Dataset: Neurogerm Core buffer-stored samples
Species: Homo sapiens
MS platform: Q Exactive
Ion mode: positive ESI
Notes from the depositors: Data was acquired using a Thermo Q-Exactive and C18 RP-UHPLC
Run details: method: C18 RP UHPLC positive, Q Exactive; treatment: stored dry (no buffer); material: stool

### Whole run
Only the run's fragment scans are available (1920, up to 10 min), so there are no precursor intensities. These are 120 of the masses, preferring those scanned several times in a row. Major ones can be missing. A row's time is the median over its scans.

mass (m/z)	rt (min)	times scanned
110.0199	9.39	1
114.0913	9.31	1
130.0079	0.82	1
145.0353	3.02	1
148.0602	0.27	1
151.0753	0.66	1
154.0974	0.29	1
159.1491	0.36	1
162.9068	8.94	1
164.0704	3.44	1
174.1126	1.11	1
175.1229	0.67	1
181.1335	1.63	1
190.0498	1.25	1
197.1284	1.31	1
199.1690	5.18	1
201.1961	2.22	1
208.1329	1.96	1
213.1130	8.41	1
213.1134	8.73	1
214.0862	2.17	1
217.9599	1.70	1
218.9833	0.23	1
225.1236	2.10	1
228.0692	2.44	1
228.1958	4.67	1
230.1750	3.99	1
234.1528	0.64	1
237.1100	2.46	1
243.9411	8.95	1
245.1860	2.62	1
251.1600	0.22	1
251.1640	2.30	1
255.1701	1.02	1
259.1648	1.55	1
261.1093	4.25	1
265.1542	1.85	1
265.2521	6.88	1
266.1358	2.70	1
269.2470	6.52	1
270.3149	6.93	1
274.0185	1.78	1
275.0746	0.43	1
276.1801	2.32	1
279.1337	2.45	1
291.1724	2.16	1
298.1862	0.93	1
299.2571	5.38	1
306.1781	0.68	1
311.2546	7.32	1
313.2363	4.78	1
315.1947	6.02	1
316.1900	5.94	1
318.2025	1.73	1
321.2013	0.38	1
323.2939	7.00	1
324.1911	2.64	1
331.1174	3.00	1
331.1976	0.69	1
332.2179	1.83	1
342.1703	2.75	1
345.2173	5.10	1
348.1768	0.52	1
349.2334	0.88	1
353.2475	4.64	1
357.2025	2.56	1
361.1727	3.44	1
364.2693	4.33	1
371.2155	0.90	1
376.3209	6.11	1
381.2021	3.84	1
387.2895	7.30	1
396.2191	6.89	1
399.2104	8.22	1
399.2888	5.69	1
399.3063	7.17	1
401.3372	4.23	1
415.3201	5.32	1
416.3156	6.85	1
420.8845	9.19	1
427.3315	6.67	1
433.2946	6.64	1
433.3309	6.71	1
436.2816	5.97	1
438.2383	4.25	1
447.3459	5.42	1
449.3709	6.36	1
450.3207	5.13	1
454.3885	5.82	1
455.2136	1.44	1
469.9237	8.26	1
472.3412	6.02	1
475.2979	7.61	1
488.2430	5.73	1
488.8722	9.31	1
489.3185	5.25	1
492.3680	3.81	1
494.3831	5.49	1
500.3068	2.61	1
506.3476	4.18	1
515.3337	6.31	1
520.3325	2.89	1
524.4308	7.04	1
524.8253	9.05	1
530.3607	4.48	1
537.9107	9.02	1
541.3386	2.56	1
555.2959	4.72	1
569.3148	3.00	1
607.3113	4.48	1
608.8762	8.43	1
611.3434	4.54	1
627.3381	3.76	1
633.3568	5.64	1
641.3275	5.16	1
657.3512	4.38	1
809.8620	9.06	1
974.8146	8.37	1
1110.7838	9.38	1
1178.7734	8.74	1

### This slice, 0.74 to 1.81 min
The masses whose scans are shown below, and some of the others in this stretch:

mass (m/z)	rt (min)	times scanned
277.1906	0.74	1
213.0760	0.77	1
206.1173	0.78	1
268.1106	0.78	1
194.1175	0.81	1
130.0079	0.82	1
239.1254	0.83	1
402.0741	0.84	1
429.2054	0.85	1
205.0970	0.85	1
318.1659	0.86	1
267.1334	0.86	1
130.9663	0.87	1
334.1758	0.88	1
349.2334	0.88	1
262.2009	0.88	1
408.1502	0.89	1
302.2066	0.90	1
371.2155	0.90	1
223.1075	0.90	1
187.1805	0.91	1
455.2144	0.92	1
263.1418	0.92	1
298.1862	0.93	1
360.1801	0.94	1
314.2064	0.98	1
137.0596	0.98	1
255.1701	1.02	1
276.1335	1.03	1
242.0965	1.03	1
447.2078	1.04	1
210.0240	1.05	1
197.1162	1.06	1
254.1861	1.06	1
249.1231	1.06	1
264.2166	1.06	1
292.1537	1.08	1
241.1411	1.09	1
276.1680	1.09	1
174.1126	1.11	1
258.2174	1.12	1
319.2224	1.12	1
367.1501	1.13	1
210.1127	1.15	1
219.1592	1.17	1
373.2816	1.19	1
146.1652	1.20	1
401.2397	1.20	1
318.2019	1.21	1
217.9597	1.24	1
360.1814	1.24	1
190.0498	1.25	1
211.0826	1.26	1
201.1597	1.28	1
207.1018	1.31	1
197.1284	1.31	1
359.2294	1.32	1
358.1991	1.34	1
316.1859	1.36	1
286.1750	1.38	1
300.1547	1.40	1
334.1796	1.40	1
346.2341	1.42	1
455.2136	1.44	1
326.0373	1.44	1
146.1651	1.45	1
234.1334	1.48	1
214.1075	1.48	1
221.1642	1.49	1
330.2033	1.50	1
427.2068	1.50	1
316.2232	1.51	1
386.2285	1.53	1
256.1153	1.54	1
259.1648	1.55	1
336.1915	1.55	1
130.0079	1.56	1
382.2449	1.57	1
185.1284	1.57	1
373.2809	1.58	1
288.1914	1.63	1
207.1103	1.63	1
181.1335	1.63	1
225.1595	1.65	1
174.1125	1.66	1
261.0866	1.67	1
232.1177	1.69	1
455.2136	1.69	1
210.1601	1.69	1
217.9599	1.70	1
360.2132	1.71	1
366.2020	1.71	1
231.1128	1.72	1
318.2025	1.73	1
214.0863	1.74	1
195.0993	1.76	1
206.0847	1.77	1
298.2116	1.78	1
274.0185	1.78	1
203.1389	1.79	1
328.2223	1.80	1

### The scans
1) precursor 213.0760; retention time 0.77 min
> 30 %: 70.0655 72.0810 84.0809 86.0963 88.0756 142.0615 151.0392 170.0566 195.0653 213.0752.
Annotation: Neutral losses: H2O to 195.0653. By mass alone: 70.0655 C4H8N+.

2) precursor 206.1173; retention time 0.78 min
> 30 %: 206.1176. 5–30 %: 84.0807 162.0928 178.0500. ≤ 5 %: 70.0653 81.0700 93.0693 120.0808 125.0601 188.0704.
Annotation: Assigned product ions: 125.0601 C7H9O2+, 120.0808 C8H10N+, 93.0693 C7H9+, 84.0807 C5H10N+, 81.0700 C6H9+, 70.0653 C4H8N+. Ion formula probably C12H16NO2+.

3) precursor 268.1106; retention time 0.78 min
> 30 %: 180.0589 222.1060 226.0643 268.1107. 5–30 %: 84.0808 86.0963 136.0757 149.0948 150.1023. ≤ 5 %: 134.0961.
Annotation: Neutral losses: C3H6 to 226.0643, CH2O2 to 222.1060. By mass alone: 150.1023 C8H12N3+, 136.0757 C8H10NO+, 86.0963 C5H12N+, 84.0808 C5H10N+. Formula candidates: C12H18N3O2S+ 0.48.

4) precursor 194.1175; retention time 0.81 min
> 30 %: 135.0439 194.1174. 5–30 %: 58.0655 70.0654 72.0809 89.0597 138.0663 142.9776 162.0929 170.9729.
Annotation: Peaks explained: 135.0439 C8H7O2+, 72.0809 C4H10N+, 70.0654 C4H8N+, 58.0655 C3H8N+. The ion is C11H16NO2+. Possibly formed in the source. (p = 1.00)

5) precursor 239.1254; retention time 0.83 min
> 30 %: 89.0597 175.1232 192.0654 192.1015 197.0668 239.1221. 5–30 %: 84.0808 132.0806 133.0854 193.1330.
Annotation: By mass alone: 132.0806 C9H10N+, 89.0597 C4H9O2+, 84.0808 C5H10N+.

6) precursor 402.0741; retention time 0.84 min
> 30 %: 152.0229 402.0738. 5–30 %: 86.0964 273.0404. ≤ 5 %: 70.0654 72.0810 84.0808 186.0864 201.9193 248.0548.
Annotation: By mass alone: 86.0964 C5H12N+, 84.0808 C5H10N+, 72.0810 C4H10N+, 70.0654 C4H8N+.

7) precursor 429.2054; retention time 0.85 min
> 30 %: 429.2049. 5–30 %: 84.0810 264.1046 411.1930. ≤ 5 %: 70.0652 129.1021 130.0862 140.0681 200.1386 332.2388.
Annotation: By mass alone: 130.0862 C6H12NO2+, 129.1021 C6H13N2O+, 84.0810 C5H10N+, 70.0652 C4H8N+. Formula candidates: C20H33N2O6S+ 0.31.

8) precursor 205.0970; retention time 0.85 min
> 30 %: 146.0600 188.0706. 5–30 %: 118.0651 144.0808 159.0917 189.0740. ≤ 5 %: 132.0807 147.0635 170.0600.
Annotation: Fragments: 188.0706 C11H10NO2+, 159.0917 C10H11N2+, 146.0600 C9H8NO+, 144.0808 C10H10N+. [M+H]+ of Tryptophan (C11H12N2O2); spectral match. NC(Cc1c[nH]c2ccccc12)C(=O)O Ambiguous: O=C(O)CNCc1c[nH]c2ccccc12 fits too. Compound class: Indoles and derivatives.

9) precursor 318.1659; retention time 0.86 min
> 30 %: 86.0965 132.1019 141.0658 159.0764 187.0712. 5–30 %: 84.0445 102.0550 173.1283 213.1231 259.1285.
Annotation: Assigned product ions: 159.0764 C6H11N2O3+, 141.0658 C6H9N2O2+, 132.1019 C6H14NO2+, 86.0965 C5H12N+. C13H24N3O6+; most likely C13H23N3O6 as [M+H]+. No structure assigned. (p = 0.95). Class: Carboxylic acids and derivatives.
Chance of each structure for C13H23N3O6 [M+H]+:
- Glu-Gly-Leu, CC(C)CC(NC(=O)CNC(=O)C(N)CCC(=O)O)C(=O)O 0.16
- Glu-Gly-Ile, CCC(C)C(NC(=O)CNC(=O)C(N)CCC(=O)O)C(=O)O 0.08
- something else 0.76

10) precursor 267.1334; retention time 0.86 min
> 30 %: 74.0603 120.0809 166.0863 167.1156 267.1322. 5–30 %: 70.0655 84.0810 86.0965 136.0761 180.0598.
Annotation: Peaks explained: 166.0863 C9H12NO2+, 120.0809 C8H10N+, 74.0603 C3H8NO+. H-Thr-Phe-OH, CC(O)C(N)C(=O)NC(Cc1ccccc1)C(=O)O or a close isomer (C13H18N2O4, [M+H]+). (p = 0.92) Class: Carboxylic acids and derivatives.

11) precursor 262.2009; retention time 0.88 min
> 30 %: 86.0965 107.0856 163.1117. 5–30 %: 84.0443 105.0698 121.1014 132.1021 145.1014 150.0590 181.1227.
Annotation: Formula candidates: C13H28NO4+ 0.83. If C13H28NO4+: peaks explained: 181.1227 C11H17O2+, 163.1117 C11H15O+, 145.1014 C11H13+, 121.1014 C9H13+, 107.0856 C8H11+, 105.0698 C8H9+.

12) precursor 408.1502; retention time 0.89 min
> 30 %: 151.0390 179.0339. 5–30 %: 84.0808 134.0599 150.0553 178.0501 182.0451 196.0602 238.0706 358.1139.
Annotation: Fragments: 179.0339 C9H7O4+, 178.0501 C9H8NO3+, 151.0390 C8H7O3+. C16H26NO11+; most likely C16H25NO11 as [M+H]+. No structure assigned. (p = 0.90). Class: Organooxygen compounds.
Chance of each structure for C16H25NO11 [M+H]+:
- COC1(C(=O)O)CC(O)C(NC(C)=O)C(C(OC(C)=O)C(O)COC(C)=O)O1 (in silico) 0.08
- COC1(C(=O)O)CC(OC(C)=O)C(NC(C)=O)C(C(O)C(O)COC(C)=O)O1 0.04
- something else 0.88

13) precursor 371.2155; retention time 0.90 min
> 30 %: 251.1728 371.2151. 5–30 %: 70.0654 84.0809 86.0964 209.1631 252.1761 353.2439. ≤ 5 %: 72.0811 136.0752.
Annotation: C16H32N2NaO6+; most likely C16H32N2O6 as [M+Na]+. No structure assigned. (p = 0.96)

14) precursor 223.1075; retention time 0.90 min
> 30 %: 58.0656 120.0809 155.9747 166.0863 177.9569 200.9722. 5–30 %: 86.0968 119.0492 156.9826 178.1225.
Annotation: Assigned product ions: 166.0863 C9H12NO2+, 120.0809 C8H10N+, 119.0492 C8H7O+, 58.0656 C3H8N+. [M+H]+ of C11H14N2O3; probably Glycyl-phenylalanine, NCC(=O)NC(Cc1ccccc1)C(=O)O or a near isomer. (p = 0.85) Class: Carboxylic acids and derivatives.

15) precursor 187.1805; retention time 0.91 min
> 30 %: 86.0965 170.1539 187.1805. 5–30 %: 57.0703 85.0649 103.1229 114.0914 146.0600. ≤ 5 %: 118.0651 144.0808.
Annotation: Assigned product ions: 170.1539 C10H20NO+, 103.1229 C5H15N2+, 86.0965 C5H12N+. The ion is C10H23N2O+. (p = 1.00) Class: Carboximidic acids and derivatives.

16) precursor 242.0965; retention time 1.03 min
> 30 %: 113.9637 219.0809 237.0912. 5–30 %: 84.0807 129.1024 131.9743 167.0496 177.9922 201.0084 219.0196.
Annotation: By mass alone: 129.1024 C6H13N2O+, 84.0807 C5H10N+.

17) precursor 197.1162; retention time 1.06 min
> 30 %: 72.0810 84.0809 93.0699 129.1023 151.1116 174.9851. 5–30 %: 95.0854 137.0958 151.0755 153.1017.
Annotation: Neutral losses: CH2O2 to 151.1116, C2H6O to 151.0755, C2H4O2 to 137.0958. By mass alone: 151.1116 C10H15O+, 129.1023 C6H13N2O+, 95.0854 C7H11+, 93.0699 C7H9+, 72.0810 C4H10N+.

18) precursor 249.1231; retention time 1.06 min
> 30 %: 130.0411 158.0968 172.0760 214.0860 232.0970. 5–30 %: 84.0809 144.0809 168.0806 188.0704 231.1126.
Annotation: Fragment formulas: 232.0970 C13H14NO3+, 158.0968 C11H12N+. C13H17N2O3+; most likely C13H16N2O3 as [M+H]+. No structure assigned. (p = 0.76).
Chance of each structure for C13H16N2O3 [M+H]+:
- 2-amino-3-[2-(2-hydroxyethyl)-1H-indol-3-yl]propanoic acid, NC(Cc1c(CCO)[nH]c2ccccc12)C(=O)O 0.19
- NC(CC12OCCC1Nc1ccccc12)C(=O)O 0.03
- NC(CC12CCOC1Nc1ccccc12)C(=O)O 0.03
- something else 0.75

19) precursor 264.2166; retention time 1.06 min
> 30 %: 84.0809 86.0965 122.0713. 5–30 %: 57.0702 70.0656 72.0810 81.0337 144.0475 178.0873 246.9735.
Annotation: By mass alone: 122.0713 C6H8N3+, 86.0965 C5H12N+, 72.0810 C4H10N+, 57.0702 C4H9+.

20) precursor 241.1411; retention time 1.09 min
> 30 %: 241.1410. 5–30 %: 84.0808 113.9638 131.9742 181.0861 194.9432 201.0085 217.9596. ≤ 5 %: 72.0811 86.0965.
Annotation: By mass alone: 86.0965 C5H12N+, 84.0808 C5H10N+, 72.0811 C4H10N+.

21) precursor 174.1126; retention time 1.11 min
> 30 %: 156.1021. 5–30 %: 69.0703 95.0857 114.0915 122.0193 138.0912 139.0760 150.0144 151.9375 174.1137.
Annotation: Assigned ions: 156.1021 C8H14NO2+, 139.0760 C8H11O2+, 138.0912 C8H12NO+, 114.0915 C6H12NO+, 95.0857 C7H11+, 69.0703 C5H9+. The ion is C8H16NO3+. (p = 0.99)

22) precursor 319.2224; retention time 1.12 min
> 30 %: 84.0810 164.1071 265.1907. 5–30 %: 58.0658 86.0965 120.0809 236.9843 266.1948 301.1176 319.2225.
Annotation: Neutral losses: 3 H2O to 265.1907. Ion formula probably C15H31N2O5+. This spectrum alone may not be enough to confirm it. (p = 0.73)

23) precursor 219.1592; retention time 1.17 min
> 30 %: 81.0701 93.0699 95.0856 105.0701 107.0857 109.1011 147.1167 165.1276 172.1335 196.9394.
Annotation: Neutral losses: 3 H2O to 165.1276. By mass alone: 172.1335 C9H18NO2+.

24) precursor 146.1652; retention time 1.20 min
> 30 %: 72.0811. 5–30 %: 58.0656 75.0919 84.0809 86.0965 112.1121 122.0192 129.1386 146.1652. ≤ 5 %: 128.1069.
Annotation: Assigned ions: 129.1386 C7H17N2+, 72.0811 C4H10N+. C7H19N3, seen as [M+H]+. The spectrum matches spermidine, NCCCCNCCCN (MSI level 2). (Organonitrogen compounds)

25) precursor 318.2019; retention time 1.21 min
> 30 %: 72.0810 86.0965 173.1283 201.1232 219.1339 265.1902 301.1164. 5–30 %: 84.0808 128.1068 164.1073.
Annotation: Assigned ions: 219.1339 C9H19N2O4+, 201.1232 C9H17N2O3+, 173.1283 C8H17N2O2+, 72.0810 C4H10N+. C14H28N3O5+; most likely C14H27N3O5 as [M+H]+. No structure assigned. (p = 0.94).
Chance of each structure for C14H27N3O5 [M+H]+:
- Val-Thr-Val, CC(C)C(N)C(=O)NC(C(=O)NC(C(=O)O)C(C)C)C(C)O 0.49
- something else 0.51

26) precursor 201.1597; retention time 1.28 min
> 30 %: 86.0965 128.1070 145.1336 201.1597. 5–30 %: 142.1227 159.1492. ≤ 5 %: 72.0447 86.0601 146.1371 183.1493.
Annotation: Losses: C2H2O (ketene) to 159.1492. Level 2: C10H20N2O2 | [M+H]+ | CCC(=O)NCCCCCNC(C)=O

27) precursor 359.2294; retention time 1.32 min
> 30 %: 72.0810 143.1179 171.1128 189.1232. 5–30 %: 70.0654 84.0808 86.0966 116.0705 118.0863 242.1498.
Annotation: Assigned ions: 189.1232 C8H17N2O3+, 171.1128 C8H15N2O2+, 143.1179 C7H15N2O+, 72.0810 C4H10N+. C16H31N4O5+; most likely C16H30N4O5 as [M+H]+. No structure assigned. (p = 0.97)

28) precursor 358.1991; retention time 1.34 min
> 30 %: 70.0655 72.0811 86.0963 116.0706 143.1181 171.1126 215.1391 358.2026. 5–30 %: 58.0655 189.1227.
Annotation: Assigned ions: 215.1391 C10H19N2O3+, 143.1181 C7H15N2O+, 116.0706 C5H10NO2+, 86.0963 C5H12N+, 72.0811 C4H10N+, 70.0655 C4H8N+. Tentatively Glu-Ile-Pro, CCC(C)C(NC(=O)C(N)CCC(=O)O)C(=O)N1CCCC1C(=O)O or a related isomer (C16H27N3O6, [M+H]+). (p = 0.50). Class: Carboxylic acids and derivatives.
Chance of each structure for C16H27N3O6 [M+H]+:
- Glu-Ile-Pro, CCC(C)C(NC(=O)C(N)CCC(=O)O)C(=O)N1CCCC1C(=O)O 0.20
- Glu-Leu-Pro, CC(C)CC(NC(=O)C(N)CCC(=O)O)C(=O)N1CCCC1C(=O)O 0.11
- something else 0.69

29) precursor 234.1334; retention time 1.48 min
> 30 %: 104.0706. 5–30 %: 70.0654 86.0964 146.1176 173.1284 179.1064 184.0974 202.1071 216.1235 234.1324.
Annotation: Neutral losses: H2O to 216.1235, CH4O to 202.1071. Fragments: 216.1235 C10H18NO4+, 202.1071 C9H16NO4+, 146.1176 C7H16NO2+, 104.0706 C4H10NO2+, 86.0964 C5H12N+, 70.0654 C4H8N+. Tentatively Methyl pantothenate, COC(=O)CCNC(=O)C(O)C(C)(C)CO (C10H19NO5, [M+H]+). (p = 0.61). Class: Carboxylic acids and derivatives.
Chance of each structure for C10H19NO5 [M+H]+:
- Methyl pantothenate, COC(=O)CCNC(=O)C(O)C(C)(C)CO 0.61
- something else 0.39

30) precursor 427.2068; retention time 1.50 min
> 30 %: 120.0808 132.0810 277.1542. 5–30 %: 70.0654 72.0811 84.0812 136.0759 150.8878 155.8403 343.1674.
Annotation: By mass alone: 136.0759 C8H10NO+, 132.0810 C9H10N+, 120.0808 C8H10N+, 84.0812 C5H10N+, 70.0654 C4H8N+. Formula candidates: C20H31N2O8+ 0.41.

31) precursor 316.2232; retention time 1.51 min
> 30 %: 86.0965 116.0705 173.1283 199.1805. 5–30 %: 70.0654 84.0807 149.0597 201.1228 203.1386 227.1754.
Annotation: Assigned ions: 227.1754 C12H23N2O2+, 199.1805 C11H23N2O+, 173.1283 C8H17N2O2+, 116.0705 C5H10NO2+, 86.0965 C5H12N+, 70.0654 C4H8N+. C15H30N3O4+; most likely C15H29N3O4 as [M+H]+. No structure assigned. (p = 0.99)

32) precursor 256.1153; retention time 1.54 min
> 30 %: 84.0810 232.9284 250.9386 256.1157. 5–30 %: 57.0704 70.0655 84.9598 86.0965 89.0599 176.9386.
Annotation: Elutes with scan 29, and together they fit one molecule, C10H19NO5, as [M+H]+ there and [M+Na]+ here. Going by this scan only: By mass alone: 89.0599 C4H9O2+, 86.0965 C5H12N+, 84.0810 C5H10N+, 70.0655 C4H8N+, 57.0704 C4H9+.

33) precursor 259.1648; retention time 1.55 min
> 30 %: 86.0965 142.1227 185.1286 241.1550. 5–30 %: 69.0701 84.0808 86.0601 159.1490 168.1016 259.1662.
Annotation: Peaks explained: 142.1227 C8H16NO+, 86.0965 C5H12N+. C12H23N2O4+; most likely C12H22N2O4 as [M+H]+. No structure assigned. (p = 0.99).
Chance of each structure for C12H22N2O4 [M+H]+:
- CCC(=O)NCCCCCNC(=O)CCC(=O)O (in silico) 0.22
- something else 0.78

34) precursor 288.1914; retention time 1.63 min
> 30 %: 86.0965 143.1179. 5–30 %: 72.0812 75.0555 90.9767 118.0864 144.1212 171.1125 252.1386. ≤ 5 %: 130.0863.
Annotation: Peaks explained: 171.1125 C8H15N2O2+, 143.1179 C7H15N2O+, 118.0864 C5H12NO2+, 86.0965 C5H12N+, 75.0555 C2H7N2O+, 72.0812 C4H10N+. C13H26N3O4+; most likely C13H25N3O4 as [M+H]+. No structure assigned. (p = 0.97).
Chance of each structure for C13H25N3O4 [M+H]+:
- Gly-Ile-Val, CCC(C)C(NC(=O)CN)C(=O)NC(C(=O)O)C(C)C 0.23
- Gly-Leu-Val, CC(C)CC(NC(=O)CN)C(=O)NC(C(=O)O)C(C)C 0.07
- something else 0.70

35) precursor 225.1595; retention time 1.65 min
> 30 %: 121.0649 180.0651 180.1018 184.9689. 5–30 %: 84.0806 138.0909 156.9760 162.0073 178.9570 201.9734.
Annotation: Neutral losses: C2H7N to 180.1018. Fragments: 180.1018 C10H14NO2+, 138.0909 C8H12NO+, 121.0649 C8H9O+, 84.0806 C5H10N+. The ion is C12H21N2O2+.

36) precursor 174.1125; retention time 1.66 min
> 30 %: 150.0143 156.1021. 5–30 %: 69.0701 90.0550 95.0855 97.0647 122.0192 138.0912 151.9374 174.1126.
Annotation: Fragments: 156.1021 C8H14NO2+, 90.0550 C3H8NO2+, 69.0701 C5H9+. The ion is C8H16NO3+. (p = 0.99)

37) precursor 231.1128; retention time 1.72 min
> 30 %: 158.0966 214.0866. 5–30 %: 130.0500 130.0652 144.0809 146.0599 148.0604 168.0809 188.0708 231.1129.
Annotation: The precursor loses H3N (ammonia) to 214.0866. Tetrahydroharman-3-carboxylic acid, C13H14N2O2, [M+H]+, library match (level 2). SMILES c12ccccc1[nH]c1c2CC(C(=O)O)NC1C

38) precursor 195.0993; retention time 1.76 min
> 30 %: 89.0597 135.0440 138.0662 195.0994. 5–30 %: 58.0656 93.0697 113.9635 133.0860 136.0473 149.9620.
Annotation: By mass alone: 138.0662 C6H8N3O+, 133.0860 C6H13O3+, 89.0597 C4H9O2+, 58.0656 C3H8N+.

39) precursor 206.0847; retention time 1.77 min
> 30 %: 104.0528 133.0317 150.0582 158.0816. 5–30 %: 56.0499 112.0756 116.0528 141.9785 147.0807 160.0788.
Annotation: Fragments: 158.0816 C7H12NO3+, 150.0582 C5H12NO2S+, 133.0317 C5H9O2S+, 112.0756 C6H10NO+, 104.0528 C4H10NS+, 56.0499 C3H6N+. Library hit: C(=O)(O)C(CCSC)NC(=O)CC; C8H15NO3S; [M+H]+.

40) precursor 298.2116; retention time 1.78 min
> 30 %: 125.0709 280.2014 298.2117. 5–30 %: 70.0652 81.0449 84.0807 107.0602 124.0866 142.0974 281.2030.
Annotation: Fragment formulas: 280.2014 C15H26N3O2+, 142.0974 C6H12N3O+, 125.0709 C6H9N2O+, 124.0866 C6H10N3+, 107.0602 C6H7N2+, 81.0449 C4H5N2+. C15H28N3O3+; most likely C15H27N3O3 as [M+H]+. No structure assigned. (p = 0.71)

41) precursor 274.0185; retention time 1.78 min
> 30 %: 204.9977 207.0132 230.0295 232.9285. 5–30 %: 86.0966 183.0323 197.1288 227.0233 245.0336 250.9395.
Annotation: Neutral losses: CO2 to 230.0295. Formula candidates: C9H8NO9+ 0.11.

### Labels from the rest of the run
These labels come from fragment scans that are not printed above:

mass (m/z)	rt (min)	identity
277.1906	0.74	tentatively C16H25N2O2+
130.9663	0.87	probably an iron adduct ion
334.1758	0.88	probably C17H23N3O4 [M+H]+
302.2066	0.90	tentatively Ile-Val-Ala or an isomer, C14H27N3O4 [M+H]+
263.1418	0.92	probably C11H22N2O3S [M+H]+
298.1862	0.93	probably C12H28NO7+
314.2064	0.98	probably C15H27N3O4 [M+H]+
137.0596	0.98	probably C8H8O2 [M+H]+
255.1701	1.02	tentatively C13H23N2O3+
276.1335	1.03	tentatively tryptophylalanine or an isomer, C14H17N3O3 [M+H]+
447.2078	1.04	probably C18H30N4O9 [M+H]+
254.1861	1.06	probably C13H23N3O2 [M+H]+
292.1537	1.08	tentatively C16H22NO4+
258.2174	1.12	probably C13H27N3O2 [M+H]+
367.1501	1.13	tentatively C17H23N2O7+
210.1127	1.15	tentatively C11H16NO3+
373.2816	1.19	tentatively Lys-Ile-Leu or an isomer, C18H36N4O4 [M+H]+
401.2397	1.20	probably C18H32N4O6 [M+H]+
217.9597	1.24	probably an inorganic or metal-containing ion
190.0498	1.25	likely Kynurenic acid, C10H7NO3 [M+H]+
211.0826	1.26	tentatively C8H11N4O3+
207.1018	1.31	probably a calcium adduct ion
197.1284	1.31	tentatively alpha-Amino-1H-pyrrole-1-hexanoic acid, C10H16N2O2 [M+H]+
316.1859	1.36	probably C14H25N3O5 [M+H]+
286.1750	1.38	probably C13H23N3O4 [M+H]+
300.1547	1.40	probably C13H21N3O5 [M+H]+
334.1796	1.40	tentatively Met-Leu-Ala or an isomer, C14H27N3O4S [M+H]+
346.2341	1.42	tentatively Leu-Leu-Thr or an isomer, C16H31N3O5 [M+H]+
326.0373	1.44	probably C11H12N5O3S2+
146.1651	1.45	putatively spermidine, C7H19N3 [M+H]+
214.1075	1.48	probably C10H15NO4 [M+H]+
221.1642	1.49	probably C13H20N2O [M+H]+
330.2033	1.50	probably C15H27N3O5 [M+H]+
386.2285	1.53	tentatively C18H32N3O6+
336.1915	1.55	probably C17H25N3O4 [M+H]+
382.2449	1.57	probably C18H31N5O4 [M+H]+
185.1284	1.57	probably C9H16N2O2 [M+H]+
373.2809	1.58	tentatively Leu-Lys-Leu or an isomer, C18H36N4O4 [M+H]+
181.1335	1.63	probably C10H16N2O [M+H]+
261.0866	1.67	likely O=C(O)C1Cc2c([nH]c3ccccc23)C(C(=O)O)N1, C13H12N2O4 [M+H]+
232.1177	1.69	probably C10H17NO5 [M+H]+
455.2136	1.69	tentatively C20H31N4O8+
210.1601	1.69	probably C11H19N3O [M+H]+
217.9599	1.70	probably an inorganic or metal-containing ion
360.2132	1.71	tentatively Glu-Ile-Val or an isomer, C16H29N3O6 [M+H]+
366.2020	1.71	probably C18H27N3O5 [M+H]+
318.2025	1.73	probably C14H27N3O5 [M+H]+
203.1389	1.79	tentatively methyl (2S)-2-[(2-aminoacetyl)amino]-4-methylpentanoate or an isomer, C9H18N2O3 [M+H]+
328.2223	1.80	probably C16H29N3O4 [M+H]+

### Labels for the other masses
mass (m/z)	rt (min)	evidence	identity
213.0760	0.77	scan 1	unassigned
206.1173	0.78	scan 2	tentatively C12H16NO2+
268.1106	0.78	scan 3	unassigned
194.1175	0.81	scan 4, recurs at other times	C11H16NO2+ (perhaps background, or a peak's tail)
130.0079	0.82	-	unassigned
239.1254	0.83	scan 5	unassigned
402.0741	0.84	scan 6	unassigned
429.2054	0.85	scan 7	unassigned
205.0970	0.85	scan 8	putatively Tryptophan or an isomer, C11H12N2O2 [M+H]+
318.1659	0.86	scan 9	probably C13H23N3O6 [M+H]+
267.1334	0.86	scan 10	H-Thr-Phe-OH or an isomer, C13H18N2O4 [M+H]+
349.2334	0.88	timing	probably [M+H]+ of the molecule that gives 371.2155 (C16H32N2O6)
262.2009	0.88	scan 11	unassigned
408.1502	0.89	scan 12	probably C16H25NO11 [M+H]+
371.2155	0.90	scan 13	probably C16H32N2O6 [M+Na]+
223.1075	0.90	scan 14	likely Glycyl-phenylalanine or an isomer, C11H14N2O3 [M+H]+
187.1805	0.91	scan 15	C10H23N2O+
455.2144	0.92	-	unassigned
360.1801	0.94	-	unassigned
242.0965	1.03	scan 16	unassigned
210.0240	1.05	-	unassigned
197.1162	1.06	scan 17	unassigned
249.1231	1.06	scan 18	probably C13H16N2O3 [M+H]+
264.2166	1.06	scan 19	unassigned
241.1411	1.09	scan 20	unassigned
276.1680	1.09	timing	probably [M+Na]+ of the molecule that gives 254.1861 (C13H23N3O2)
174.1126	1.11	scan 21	C8H16NO3+
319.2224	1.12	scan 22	tentatively C15H31N2O5+
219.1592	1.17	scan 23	unassigned
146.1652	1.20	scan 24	putatively spermidine, C7H19N3 [M+H]+
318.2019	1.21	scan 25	probably C14H27N3O5 [M+H]+
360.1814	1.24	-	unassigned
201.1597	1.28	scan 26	putatively CCC(=O)NCCCCCNC(C)=O, C10H20N2O2 [M+H]+
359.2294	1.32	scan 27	probably C16H30N4O5 [M+H]+
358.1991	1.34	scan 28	tentatively Glu-Ile-Pro or an isomer, C16H27N3O6 [M+H]+
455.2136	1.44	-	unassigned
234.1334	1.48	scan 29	tentatively Methyl pantothenate, C10H19NO5 [M+H]+
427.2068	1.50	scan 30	unassigned
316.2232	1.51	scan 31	probably C15H29N3O4 [M+H]+
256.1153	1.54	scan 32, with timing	probably [M+Na]+ of the molecule that gives 234.1334 (tentatively Methyl pantothenate)
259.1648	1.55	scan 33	probably C12H22N2O4 [M+H]+
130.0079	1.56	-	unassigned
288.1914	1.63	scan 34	probably C13H25N3O4 [M+H]+
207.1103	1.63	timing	probably [M+Na]+ of the molecule that gives 185.1284 (C9H16N2O2)
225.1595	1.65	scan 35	probably C12H21N2O2+
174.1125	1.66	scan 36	C8H16NO3+
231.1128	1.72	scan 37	putatively Tetrahydroharman-3-carboxylic acid, C13H14N2O2 [M+H]+
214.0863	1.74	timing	probably [M+H-NH3]+ of the molecule that gives 231.1128 (putatively Tetrahydroharman-3-carboxylic acid)
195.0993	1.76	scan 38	unassigned
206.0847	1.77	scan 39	putatively CCC(=O)NC(CCSC)C(=O)O, C8H15NO3S [M+H]+
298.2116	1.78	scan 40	probably C15H27N3O3 [M+H]+
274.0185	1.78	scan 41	unassigned

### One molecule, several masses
- At 0.90 min, 2 masses probably come from one molecule, C16H32N2O6: 371.2155 [M+Na]+ and 349.2334 [M+H]+.
- At 1.06 min, 2 masses probably come from one molecule, C13H23N3O2: 254.1861 [M+H]+ and 276.1680 [M+Na]+.
- At 1.48 min, 2 masses probably come from one molecule, tentatively Methyl pantothenate (C10H19NO5): 234.1334 [M+H]+ and 256.1153 [M+Na]+.
- At 1.57 min, 2 masses probably come from one molecule, C9H16N2O2: 185.1284 [M+H]+ and 207.1103 [M+Na]+.
- At 1.72 min, 2 masses probably come from one molecule, putatively Tetrahydroharman-3-carboxylic acid (C13H14N2O2): 231.1128 [M+H]+ and 214.0863 [M+H-NH3]+.